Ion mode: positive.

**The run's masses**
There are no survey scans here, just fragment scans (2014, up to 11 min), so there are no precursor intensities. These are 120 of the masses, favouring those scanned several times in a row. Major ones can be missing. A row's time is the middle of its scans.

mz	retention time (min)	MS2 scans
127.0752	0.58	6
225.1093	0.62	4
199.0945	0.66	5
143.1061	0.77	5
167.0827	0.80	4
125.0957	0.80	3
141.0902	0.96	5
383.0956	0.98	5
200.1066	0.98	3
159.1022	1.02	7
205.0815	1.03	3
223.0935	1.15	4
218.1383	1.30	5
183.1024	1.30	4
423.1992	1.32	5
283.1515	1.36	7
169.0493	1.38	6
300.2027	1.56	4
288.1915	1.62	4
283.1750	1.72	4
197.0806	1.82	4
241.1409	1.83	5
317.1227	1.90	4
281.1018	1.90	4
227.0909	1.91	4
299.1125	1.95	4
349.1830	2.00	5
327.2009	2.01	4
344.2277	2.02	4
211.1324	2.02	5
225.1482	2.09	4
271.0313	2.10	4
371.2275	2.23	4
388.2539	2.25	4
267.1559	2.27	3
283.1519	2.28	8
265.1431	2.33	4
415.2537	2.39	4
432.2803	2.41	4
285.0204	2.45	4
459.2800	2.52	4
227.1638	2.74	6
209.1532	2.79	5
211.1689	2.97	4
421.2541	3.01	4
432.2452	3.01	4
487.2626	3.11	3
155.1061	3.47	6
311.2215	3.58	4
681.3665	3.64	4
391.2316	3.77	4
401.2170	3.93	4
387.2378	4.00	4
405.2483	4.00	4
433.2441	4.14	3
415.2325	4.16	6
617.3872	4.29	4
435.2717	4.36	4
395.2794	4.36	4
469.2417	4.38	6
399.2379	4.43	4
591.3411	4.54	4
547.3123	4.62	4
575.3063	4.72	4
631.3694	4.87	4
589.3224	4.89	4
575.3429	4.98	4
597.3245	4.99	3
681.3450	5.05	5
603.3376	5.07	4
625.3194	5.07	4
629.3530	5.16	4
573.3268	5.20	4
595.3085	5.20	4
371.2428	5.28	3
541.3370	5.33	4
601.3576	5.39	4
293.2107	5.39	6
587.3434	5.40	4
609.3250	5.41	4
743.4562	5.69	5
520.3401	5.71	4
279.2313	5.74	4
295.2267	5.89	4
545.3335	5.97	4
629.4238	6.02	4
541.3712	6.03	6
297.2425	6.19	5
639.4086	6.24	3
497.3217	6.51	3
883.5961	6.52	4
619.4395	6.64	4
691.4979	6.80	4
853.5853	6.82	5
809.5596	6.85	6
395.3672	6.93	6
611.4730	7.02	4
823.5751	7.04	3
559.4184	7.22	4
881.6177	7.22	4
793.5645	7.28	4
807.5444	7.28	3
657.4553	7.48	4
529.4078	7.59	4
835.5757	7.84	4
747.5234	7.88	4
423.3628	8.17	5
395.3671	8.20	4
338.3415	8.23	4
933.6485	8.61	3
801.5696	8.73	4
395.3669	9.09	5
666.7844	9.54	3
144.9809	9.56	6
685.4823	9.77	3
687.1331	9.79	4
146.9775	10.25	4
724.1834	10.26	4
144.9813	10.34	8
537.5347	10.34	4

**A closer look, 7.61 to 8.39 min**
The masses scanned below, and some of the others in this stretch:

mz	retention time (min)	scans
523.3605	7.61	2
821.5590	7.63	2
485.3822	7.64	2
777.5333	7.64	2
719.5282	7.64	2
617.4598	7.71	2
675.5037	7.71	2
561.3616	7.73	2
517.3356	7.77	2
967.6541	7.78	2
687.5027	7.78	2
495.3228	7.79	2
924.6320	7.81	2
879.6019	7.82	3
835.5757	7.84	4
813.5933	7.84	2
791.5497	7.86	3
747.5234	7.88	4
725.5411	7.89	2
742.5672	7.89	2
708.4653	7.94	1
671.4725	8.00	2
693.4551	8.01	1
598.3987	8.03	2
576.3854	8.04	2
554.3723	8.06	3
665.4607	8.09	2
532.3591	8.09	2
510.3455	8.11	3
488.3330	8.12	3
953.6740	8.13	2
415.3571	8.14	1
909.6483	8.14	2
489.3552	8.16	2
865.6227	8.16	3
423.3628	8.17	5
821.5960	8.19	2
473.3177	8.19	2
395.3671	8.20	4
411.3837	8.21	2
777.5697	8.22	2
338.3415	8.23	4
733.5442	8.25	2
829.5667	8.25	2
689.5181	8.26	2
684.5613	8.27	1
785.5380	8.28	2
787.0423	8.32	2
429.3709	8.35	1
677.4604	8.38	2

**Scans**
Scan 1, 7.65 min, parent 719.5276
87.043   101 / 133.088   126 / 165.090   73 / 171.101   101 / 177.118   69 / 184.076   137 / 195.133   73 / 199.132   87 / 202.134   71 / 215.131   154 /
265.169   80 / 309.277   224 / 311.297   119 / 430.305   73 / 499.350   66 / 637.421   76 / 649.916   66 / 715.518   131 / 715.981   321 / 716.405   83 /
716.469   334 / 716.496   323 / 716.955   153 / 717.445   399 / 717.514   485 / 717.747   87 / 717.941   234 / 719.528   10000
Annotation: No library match. Formula: undetermined. Low-mass fragments fit 171.101 C9H15O3+, 87.043 C4H7O2+.

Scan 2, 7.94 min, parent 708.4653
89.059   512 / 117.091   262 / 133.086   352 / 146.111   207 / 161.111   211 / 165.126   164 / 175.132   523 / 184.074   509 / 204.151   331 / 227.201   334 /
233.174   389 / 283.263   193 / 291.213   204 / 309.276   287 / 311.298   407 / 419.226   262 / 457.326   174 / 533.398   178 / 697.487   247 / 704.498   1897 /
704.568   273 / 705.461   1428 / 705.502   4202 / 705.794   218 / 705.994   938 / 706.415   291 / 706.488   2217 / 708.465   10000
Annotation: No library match. Formula: undetermined. Low-mass fragments fit 133.086 C6H13O3+, 89.059 C4H9O2+.

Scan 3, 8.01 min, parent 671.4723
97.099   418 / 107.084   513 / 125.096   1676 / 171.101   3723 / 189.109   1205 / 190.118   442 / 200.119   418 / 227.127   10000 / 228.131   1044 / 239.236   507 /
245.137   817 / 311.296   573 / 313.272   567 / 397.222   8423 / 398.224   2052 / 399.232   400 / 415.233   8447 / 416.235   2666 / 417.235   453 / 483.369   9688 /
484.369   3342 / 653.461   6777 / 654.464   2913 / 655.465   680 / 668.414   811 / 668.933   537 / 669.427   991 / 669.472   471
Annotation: Composition C37H67O10+; not identified further. This scan alone may not settle the call.

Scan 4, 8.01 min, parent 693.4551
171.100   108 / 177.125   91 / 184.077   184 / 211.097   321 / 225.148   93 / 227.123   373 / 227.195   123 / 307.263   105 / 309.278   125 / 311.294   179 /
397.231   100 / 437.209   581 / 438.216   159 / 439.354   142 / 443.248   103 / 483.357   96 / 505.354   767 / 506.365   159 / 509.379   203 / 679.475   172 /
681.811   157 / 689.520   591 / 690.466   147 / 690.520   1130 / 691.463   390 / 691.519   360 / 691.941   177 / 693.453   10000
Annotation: Composition C37H66NaO10+; not identified further. This scan alone may not settle the call.

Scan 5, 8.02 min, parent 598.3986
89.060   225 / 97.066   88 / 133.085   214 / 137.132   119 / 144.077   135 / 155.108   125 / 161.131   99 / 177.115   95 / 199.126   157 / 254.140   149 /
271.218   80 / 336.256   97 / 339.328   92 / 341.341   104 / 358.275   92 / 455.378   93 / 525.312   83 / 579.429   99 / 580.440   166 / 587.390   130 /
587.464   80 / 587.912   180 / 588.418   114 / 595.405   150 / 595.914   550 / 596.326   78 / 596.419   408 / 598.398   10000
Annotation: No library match. Formula: undetermined. Low-mass fragments fit 161.131 C12H17+, 137.132 C10H17+.

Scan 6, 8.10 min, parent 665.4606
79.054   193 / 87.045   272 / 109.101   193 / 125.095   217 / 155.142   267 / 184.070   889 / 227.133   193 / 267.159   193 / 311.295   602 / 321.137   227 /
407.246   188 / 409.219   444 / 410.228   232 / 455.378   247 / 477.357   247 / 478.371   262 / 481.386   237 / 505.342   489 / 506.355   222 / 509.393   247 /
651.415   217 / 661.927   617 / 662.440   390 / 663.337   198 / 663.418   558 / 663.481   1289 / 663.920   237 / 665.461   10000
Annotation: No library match. Formula: undetermined. Low-mass fragments fit 109.101 C8H13+, 79.054 C6H7+.

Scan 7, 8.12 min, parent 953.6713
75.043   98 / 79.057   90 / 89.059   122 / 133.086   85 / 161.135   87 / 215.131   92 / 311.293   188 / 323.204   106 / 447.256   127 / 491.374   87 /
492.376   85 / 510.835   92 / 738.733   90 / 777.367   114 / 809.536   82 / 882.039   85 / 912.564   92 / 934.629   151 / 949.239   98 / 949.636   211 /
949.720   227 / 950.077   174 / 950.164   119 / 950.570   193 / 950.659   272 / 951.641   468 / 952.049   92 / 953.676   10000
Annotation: Best ion formula, uncertain: C48H98NaO16+. This ion alone may not settle the call.

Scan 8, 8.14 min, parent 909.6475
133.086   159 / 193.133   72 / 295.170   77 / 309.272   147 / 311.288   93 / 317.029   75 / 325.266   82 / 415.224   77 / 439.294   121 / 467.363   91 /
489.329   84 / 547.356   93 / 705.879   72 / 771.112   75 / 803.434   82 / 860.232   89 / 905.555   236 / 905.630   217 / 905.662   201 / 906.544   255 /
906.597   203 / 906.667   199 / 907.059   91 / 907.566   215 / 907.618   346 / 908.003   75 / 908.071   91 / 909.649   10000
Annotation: Best ion formula, uncertain: C46H94NaO15+. This ion alone may not settle the call.

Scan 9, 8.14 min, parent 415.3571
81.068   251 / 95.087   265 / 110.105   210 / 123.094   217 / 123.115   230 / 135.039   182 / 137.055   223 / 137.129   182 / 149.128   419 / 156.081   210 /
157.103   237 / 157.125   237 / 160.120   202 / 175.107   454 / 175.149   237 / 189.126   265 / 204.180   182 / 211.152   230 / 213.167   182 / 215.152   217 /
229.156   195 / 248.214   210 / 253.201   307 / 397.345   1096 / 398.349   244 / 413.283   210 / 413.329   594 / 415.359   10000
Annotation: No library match. Formula: undetermined. Losses from the precursor: H2O to 397.345. Low-mass fragments fit 156.081 C11H10N+, 149.128 C6H17N2O2+.

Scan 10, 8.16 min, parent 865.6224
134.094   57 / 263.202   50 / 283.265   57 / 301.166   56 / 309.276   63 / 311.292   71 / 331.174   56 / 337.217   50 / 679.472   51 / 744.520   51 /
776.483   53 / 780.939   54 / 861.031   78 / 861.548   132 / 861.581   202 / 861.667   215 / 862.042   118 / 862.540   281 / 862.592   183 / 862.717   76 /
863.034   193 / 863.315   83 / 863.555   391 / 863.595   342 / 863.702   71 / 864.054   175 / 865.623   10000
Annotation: Best ion formula, uncertain: C44H90NaO14+. This ion alone may not settle the call.

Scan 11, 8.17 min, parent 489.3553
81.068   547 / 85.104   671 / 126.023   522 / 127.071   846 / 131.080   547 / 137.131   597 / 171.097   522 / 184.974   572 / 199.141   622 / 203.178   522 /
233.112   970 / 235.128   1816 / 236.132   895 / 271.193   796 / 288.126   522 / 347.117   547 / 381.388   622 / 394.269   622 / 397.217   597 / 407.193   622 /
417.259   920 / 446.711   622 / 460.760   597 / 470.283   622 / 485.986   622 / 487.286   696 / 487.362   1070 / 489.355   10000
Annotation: Best ion formula, uncertain: C30H49O5+. This scan alone may not settle the call.

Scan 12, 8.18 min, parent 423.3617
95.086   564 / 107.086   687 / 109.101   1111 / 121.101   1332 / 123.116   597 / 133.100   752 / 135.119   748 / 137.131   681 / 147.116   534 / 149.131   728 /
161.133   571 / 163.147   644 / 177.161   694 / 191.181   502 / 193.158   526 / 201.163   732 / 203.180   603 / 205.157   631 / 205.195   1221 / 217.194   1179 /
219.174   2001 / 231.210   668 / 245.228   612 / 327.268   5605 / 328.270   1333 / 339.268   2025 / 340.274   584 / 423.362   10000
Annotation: Ion C30H47O+, likely [M+H]+ of C30H46O; structure open.

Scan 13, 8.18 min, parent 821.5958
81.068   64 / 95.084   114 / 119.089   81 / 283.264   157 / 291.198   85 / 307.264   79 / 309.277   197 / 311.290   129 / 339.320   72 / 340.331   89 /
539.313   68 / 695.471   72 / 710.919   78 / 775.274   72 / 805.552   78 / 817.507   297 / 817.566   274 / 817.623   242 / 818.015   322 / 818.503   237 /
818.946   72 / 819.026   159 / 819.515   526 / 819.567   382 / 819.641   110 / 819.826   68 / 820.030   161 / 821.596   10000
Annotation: Best ion formula, uncertain: C42H86NaO13+. This ion alone may not settle the call.

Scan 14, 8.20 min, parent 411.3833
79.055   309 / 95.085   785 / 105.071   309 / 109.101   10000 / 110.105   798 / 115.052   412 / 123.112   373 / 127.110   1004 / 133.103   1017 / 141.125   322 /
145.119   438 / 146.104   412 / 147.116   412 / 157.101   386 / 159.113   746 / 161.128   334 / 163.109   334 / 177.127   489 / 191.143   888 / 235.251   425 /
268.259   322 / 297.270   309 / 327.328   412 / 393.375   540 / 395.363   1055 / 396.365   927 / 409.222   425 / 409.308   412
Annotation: Composition C26H51O3+; not identified further.
Possible structures for C26H50O3 [M+H]+ (probability):
  4-(oxolan-2-yl)butan-2-yl octadecanoate, CCCCCCCCCCCCCCCCCC(=O)OC(C)CCC1CCCO1: 0.14
  6-(oxiran-2-yl)hexyl octadecanoate, CCCCCCCCCCCCCCCCCC(=O)OCCCCCCC1CO1: 0.10
  octyl (Z,12R)-12-hydroxyoctadec-9-enoate, CCCCCCCCOC(=O)CCCCCCCC=CCC(O)CCCCCC: 0.04
  not listed: 0.72

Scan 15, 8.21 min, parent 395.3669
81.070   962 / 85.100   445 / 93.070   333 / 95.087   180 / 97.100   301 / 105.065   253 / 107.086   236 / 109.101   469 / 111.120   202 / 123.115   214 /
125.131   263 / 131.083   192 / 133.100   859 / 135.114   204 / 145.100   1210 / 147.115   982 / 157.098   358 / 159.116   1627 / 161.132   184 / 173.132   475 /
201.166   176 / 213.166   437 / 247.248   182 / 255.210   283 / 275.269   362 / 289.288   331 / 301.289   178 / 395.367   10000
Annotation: Best ion formula, uncertain: C29H47+.
Possible structures (probability):
  Ikshusterol, CCC(CCC(C)C1CCC2C3C(O)C=C4CC(O)CCC4(C)C3CCC12C)C(C)C as [M+H-2H2O]+: 0.19
  Stigmast-4-ene-3,6-diol, CCC(CCC(C)C1CCC2C3CC(O)C4=CC(O)CCC4(C)C3CCC12C)C(C)C as [M+H-2H2O]+: 0.04
  CCC(CCC(C)C1CCC2C3C=CC4=CC=CCC4(C)C3CCC12C)C(C)C as [M+H]+: 0.04
  not listed: 0.73

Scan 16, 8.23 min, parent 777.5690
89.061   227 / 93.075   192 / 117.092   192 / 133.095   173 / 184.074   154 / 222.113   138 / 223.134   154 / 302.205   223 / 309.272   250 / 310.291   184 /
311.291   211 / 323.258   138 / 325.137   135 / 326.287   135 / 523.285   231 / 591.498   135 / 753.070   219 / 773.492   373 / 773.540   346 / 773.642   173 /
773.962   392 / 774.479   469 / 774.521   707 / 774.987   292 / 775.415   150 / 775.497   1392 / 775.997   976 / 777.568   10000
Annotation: Composition C40H82NaO12+; not identified further. This ion alone may not settle the call.

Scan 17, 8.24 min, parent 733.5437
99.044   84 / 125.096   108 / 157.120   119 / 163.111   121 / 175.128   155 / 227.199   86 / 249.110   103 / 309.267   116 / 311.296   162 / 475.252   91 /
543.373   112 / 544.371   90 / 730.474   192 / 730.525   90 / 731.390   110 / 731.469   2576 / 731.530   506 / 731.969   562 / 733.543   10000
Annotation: Best ion formula, uncertain: C38H78NaO11+. This ion alone may not settle the call.

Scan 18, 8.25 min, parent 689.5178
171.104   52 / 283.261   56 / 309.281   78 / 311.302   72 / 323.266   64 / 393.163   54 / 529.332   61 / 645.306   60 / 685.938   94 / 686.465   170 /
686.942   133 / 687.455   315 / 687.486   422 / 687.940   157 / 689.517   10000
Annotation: Composition C36H74NaO10+; not identified further. This ion alone may not settle the call.

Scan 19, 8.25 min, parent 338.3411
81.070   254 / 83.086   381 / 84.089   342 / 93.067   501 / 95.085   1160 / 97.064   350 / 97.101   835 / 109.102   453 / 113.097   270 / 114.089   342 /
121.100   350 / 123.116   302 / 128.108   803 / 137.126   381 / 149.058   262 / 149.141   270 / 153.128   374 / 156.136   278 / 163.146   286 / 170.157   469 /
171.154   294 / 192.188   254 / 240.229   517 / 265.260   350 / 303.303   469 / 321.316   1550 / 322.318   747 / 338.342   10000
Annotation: Composition C22H44NO+; not identified further.

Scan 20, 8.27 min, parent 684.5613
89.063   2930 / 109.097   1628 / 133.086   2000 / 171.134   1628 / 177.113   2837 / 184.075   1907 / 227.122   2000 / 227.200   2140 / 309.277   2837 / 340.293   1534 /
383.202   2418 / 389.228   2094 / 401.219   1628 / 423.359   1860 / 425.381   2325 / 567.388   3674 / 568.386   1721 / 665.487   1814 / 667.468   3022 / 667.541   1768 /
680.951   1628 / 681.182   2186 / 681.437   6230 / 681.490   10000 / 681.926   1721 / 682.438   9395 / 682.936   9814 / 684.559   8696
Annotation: Best ion formula, uncertain: C36H78NO10+. This scan alone may not settle the call. Much of the strong signal is not assigned to this ion.

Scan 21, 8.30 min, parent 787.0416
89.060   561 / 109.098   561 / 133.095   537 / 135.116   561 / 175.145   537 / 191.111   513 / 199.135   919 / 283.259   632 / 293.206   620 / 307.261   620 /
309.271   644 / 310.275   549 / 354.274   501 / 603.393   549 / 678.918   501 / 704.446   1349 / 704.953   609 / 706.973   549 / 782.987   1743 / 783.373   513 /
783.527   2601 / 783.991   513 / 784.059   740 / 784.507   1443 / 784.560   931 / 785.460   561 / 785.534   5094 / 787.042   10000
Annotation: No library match. Formula: undetermined. Low-mass fragments fit 135.116 C10H15+, 89.060 C4H9O2+.

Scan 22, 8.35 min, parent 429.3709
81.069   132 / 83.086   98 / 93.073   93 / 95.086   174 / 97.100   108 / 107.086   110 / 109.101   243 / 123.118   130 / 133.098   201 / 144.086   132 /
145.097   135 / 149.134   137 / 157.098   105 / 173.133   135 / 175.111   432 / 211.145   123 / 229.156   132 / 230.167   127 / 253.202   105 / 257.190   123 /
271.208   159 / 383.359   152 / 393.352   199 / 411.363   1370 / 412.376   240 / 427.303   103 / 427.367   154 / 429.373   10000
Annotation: Composition C29H49O2+; not identified further. This scan alone may not settle the call.

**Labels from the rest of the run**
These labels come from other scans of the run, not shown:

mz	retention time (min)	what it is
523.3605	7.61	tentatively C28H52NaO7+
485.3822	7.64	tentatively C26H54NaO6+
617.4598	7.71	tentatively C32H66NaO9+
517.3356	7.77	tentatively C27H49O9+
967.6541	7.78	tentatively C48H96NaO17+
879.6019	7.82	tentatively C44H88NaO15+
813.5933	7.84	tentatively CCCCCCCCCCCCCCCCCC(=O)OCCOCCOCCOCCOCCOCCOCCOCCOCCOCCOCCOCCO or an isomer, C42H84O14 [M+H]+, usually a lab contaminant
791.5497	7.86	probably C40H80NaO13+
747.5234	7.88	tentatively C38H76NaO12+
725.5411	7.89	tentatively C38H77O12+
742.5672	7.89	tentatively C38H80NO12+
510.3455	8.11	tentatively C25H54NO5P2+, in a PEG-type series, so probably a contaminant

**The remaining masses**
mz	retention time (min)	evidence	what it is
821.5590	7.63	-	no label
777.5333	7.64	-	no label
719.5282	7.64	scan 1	no label
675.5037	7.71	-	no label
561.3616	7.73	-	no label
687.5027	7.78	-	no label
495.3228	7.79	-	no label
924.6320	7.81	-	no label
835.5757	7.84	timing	probably [M+Na]+ of the molecule that gives 813.5933 (C42H84O14), usually a lab contaminant
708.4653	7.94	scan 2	no label
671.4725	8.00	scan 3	probably C37H67O10+
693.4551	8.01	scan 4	probably C37H66NaO10+
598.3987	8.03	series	probably a PEG-type polymer or detergent, one of a series 44.026 Da apart in neutral mass
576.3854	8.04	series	probably a PEG-type polymer or detergent, one of a series 44.026 Da apart in neutral mass
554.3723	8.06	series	probably a PEG-type polymer or detergent, one of a series 44.026 Da apart in neutral mass
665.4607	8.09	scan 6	no label
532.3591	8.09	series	probably a PEG-type polymer or detergent, one of a series 44.026 Da apart in neutral mass
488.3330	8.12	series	probably a PEG-type polymer or detergent, one of a series 44.026 Da apart in neutral mass
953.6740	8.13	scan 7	tentatively C48H98NaO16+, in a PEG-type series, so probably a contaminant
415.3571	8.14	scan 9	no label
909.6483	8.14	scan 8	tentatively C46H94NaO15+, in a PEG-type series, so probably a contaminant
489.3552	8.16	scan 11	tentatively C30H49O5+
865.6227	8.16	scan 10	tentatively C44H90NaO14+, in a PEG-type series, so probably a contaminant
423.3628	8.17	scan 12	probably C30H46O [M+H]+
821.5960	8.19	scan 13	tentatively C42H86NaO13+, in a PEG-type series, so probably a contaminant
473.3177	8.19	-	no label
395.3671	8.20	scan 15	tentatively C29H47+
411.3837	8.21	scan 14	C26H51O3+
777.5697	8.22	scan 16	probably C40H82NaO12+, in a PEG-type series, so probably a contaminant
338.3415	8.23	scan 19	probably C22H44NO+
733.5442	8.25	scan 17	tentatively C38H78NaO11+, in a PEG-type series, so probably a contaminant
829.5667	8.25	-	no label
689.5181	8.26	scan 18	probably C36H74NaO10+, in a PEG-type series, so probably a contaminant
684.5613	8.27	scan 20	tentatively C36H78NO10+ (the spectrum may be mixed)
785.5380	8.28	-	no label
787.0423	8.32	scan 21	no label
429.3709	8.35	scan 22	probably C29H49O2+
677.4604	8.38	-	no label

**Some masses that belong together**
- At 7.84 min, 2 masses probably come from one molecule, tentatively CCCCCCCCCCCCCCCCCC(=O)OCCOCCOCCOCCOCCOCCOCCOCCOCCOCCOCCOCCO or an isomer (C42H84O14), usually a lab contaminant: 813.5933 [M+H]+ and 835.5757 [M+Na]+.